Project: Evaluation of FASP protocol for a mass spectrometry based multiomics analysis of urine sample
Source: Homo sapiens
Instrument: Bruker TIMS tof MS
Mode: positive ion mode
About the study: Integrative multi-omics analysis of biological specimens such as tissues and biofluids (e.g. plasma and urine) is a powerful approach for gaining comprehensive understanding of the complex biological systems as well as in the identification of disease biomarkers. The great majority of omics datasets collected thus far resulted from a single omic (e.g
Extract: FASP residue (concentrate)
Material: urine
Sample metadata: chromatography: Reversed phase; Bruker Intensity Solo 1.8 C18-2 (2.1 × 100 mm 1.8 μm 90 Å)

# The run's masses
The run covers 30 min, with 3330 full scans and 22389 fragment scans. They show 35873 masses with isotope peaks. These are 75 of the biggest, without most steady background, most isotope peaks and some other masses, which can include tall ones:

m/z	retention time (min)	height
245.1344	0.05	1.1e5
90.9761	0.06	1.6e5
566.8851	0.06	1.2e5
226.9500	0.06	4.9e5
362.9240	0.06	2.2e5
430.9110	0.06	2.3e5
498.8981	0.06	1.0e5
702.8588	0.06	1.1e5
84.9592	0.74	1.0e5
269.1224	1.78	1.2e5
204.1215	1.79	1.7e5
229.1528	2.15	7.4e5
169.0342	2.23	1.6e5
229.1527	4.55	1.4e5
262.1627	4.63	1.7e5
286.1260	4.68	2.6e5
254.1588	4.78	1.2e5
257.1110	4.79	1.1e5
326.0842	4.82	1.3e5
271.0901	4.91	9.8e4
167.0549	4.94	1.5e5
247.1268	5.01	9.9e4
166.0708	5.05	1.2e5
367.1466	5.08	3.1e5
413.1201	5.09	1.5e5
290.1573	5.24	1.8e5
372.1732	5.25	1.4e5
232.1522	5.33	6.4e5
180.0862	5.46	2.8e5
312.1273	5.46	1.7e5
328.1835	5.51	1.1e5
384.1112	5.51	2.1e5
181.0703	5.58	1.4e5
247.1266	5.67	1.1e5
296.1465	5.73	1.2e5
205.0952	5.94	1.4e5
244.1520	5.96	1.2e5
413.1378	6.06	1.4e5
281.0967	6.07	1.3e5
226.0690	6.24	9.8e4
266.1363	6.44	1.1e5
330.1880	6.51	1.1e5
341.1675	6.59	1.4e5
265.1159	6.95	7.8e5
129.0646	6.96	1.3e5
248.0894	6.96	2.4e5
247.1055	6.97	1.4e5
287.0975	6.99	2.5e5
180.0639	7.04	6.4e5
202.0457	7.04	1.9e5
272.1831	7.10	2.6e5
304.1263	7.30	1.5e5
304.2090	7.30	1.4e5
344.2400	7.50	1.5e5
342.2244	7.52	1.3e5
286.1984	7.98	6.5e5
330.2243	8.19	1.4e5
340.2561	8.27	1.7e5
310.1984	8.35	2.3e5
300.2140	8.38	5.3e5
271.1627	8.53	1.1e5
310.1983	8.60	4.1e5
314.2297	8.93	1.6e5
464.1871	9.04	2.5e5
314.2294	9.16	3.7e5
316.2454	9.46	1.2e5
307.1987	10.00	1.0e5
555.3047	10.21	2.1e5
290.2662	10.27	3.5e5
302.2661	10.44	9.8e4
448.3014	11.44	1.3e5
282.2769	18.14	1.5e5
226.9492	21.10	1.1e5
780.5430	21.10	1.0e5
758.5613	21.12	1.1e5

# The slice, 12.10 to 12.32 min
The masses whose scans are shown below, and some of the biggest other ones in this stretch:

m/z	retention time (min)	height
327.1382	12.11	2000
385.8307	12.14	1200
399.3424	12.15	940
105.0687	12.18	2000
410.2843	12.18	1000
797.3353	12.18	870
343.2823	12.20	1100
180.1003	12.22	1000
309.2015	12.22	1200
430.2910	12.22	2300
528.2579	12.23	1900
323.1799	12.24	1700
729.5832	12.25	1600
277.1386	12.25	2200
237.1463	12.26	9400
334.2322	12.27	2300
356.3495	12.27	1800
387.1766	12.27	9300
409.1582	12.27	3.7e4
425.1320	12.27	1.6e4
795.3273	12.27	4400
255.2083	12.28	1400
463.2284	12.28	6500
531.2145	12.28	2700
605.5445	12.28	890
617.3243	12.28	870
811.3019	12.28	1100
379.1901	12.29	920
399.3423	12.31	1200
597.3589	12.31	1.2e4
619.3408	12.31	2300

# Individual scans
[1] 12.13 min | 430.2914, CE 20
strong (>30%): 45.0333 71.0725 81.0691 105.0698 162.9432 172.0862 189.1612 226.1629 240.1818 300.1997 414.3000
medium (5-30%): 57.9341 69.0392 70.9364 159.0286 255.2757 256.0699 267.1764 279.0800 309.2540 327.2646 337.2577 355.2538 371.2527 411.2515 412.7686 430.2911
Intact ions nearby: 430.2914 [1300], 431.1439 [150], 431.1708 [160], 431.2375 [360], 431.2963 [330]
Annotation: Best ion formula, uncertain: C26H40NO4+. A better scan would help confirm this.

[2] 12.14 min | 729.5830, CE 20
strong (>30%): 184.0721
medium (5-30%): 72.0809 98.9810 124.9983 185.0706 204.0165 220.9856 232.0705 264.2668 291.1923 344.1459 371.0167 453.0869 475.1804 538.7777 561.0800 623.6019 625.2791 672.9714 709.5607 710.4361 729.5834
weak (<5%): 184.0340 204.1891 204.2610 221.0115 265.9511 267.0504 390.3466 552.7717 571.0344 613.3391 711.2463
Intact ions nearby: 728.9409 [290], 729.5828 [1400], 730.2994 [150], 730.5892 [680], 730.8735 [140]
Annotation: Level 3: SM 36:2;O2 | C41H81N2O6P | [M+H]+.
Assigned peaks:
- 729.5834 C41H82N2O6P+ precursor
- 623.6019 C39H79N2O3+
- 264.2668 C18H34N+
- 204.0165 C7H9O5P+•
- 184.0721 C5H15NO4P+
- 124.9983 C2H6O4P+
- 72.0809 C4H10N+

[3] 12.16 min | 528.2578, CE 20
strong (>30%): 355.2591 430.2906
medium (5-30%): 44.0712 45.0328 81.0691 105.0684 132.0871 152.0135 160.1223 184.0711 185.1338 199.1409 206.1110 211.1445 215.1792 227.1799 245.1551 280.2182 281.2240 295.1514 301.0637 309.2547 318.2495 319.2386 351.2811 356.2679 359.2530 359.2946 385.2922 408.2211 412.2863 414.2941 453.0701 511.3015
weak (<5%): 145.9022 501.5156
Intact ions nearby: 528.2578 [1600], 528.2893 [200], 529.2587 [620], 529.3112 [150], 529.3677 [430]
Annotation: Best ion formula, uncertain: C26H42NO8S+.
Assigned peaks:
- 430.2906 C26H40NO4+ loss of H2O4S
- 412.2863 C23H42NO3S+
- 356.2679 C24H36O2+•
- 319.2386 C24H31+
- 309.2547 C23H33+
- 295.1514 C16H23O5+
- 281.2240 C21H29+
- 245.1551 C13H25O2S+
- 185.1338 C11H21S+
- 105.0684 C8H9+
- 81.0691 C6H9+
- 45.0328 C2H5O+

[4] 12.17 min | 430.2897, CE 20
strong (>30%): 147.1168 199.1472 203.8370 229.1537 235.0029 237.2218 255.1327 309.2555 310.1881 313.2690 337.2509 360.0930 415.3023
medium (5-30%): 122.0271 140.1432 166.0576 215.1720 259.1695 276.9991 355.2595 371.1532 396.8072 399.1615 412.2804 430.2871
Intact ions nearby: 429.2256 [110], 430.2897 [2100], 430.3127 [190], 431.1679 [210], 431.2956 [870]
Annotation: Best ion formula, uncertain: C26H40NO4+. A better scan would help confirm this.

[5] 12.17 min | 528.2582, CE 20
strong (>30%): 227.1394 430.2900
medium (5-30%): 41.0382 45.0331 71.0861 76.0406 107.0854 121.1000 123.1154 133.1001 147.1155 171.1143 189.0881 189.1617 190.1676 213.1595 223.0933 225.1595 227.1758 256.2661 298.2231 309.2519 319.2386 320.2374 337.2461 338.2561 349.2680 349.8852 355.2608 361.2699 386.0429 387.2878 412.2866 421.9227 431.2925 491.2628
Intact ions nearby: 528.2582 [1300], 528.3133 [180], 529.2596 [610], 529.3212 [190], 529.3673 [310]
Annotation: Fragments with one fitting formula: 147.1155 C11H15+, 133.1001 C10H13+, 121.1000 C9H13+, 45.0331 C2H5O+, 41.0382 C3H5+.

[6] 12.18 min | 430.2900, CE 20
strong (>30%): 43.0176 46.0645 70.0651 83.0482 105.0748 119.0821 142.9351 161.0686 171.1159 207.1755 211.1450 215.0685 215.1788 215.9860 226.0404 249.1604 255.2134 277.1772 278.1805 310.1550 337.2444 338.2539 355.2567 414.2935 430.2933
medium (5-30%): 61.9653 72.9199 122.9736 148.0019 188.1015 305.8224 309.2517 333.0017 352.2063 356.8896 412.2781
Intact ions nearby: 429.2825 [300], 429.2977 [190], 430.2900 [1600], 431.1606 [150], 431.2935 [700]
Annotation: Best ion formula, uncertain: C26H40NO4+. A better scan would help confirm this.

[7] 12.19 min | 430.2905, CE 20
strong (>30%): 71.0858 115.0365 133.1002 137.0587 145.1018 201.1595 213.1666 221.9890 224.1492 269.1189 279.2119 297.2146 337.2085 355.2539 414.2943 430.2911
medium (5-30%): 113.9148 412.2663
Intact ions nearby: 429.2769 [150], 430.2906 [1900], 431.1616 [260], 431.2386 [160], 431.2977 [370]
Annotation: Best ion formula, uncertain: C26H40NO4+. A better scan would help confirm this. Some main peaks are unassigned, so the spectrum may be mixed.

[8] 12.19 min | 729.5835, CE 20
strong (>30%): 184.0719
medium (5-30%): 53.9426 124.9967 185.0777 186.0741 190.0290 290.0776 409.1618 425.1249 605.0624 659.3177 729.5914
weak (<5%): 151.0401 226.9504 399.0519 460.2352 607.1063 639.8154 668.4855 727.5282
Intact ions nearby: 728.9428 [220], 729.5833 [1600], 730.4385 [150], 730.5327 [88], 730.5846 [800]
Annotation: Level 3: SM 36:2;O2 | C41H81N2O6P | [M+H]+.
Assigned peaks:
- 729.5914 C41H82N2O6P+ precursor
- 290.0776 C11H17NO6P+
- 184.0719 C5H15NO4P+
- 124.9967 C4HN2O3+

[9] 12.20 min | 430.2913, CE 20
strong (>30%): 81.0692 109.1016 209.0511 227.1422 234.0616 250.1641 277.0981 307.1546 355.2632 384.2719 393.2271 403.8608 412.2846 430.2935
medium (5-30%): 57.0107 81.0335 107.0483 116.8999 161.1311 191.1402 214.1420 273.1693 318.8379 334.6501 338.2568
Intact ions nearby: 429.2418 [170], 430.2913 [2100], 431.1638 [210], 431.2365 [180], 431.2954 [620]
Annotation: Best ion formula, uncertain: C26H40NO4+.

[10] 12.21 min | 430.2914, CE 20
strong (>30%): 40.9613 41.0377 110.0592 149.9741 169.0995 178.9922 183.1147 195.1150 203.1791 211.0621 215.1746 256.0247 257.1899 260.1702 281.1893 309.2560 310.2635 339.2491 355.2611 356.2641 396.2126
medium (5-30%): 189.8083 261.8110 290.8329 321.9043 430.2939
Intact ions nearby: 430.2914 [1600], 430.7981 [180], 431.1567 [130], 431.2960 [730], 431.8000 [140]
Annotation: Best ion formula, uncertain: C26H40NO4+. A better scan would help confirm this.

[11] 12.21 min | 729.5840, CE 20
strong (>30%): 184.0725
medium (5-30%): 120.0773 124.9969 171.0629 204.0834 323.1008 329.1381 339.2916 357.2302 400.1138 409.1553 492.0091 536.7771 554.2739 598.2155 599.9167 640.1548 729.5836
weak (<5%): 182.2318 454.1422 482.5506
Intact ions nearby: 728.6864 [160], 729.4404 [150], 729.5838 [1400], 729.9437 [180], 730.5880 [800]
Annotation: Fragments are those of a sphingomyelin. Mass fits SM 36:2;O2, C41H81N2O6P, as [M+H]+.
Assigned peaks:
- 729.5836 C41H82N2O6P+ precursor
- 184.0725 C5H15NO4P+
- 124.9969 C4HN2O3+

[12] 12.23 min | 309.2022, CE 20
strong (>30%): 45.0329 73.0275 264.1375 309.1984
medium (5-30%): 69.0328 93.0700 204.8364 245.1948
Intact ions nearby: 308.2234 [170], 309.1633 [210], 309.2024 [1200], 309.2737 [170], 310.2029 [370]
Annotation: Fragments with one fitting formula: 73.0275 C3H5O2+, 69.0328 C4H5O+, 45.0329 C2H5O+.

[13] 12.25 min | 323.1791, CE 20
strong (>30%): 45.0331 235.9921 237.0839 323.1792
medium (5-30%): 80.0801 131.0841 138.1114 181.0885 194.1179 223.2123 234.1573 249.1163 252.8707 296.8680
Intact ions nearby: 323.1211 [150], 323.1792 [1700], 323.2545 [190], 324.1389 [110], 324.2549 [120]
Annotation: Fragments with one fitting formula: 131.0841 C10H11+, 45.0331 C2H5O+.

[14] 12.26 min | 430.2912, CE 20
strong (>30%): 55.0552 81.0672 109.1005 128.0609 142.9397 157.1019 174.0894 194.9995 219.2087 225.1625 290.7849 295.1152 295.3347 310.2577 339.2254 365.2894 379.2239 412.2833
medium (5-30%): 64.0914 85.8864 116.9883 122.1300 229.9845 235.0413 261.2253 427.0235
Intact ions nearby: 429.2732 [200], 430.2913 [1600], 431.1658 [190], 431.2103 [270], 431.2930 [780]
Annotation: Best ion formula, uncertain: C26H40NO4+. Some main peaks are unassigned, so the spectrum may be mixed.

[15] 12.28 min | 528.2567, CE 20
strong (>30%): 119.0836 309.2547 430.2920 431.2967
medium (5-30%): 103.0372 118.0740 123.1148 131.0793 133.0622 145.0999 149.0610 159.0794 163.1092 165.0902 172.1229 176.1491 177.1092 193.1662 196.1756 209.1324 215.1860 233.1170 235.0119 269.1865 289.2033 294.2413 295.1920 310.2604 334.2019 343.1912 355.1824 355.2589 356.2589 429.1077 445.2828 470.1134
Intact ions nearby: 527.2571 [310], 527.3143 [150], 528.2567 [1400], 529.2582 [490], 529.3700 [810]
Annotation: Fragments with one fitting formula: 165.0902 C10H13O2+, 145.0999 C11H13+.

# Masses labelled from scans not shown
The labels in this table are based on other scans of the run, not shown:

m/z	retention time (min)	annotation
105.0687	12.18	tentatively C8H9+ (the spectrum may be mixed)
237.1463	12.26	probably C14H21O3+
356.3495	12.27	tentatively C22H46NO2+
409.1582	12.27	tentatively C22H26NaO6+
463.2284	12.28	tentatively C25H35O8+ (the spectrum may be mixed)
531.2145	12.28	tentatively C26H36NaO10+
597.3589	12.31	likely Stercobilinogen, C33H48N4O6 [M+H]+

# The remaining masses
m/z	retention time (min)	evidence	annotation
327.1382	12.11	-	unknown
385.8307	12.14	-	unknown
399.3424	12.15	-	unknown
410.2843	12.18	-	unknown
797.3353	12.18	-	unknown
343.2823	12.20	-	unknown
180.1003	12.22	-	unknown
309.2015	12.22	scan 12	unknown
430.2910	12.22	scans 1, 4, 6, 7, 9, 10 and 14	tentatively C26H40NO4+
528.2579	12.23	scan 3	tentatively C26H42NO8S+
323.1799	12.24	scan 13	unknown
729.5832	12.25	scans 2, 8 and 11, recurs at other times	SM 36:2;O2, C41H81N2O6P [M+H]+ (perhaps background, or a peak's tail)
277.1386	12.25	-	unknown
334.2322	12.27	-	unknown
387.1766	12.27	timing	probably [M+H]+ of the molecule that gives 409.1582 (tentatively C22H26O6)
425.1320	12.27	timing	probably [M+K]+ of the molecule that gives 409.1582 (tentatively C22H26O6)
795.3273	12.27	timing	probably [2M+Na]+ of the molecule that gives 409.1582 (tentatively C22H26O6)
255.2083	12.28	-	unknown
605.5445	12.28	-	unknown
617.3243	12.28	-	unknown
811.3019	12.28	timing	probably [2M+K]+ of the molecule that gives 409.1582 (tentatively C22H26O6)
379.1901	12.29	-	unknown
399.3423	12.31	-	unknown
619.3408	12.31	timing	probably [M+Na]+ of the molecule that gives 597.3589 (likely Stercobilinogen)

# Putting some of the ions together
- At 12.27 min, 5 masses probably come from one molecule, C22H26O6: 409.1582 [M+Na]+, 387.1766 [M+H]+, 425.1320 [M+K]+, 795.3273 [2M+Na]+ and 811.3019 [2M+K]+.
- At 12.31 min, 2 masses probably come from one molecule, likely Stercobilinogen (C33H48N4O6): 597.3589 [M+H]+ and 619.3408 [M+Na]+.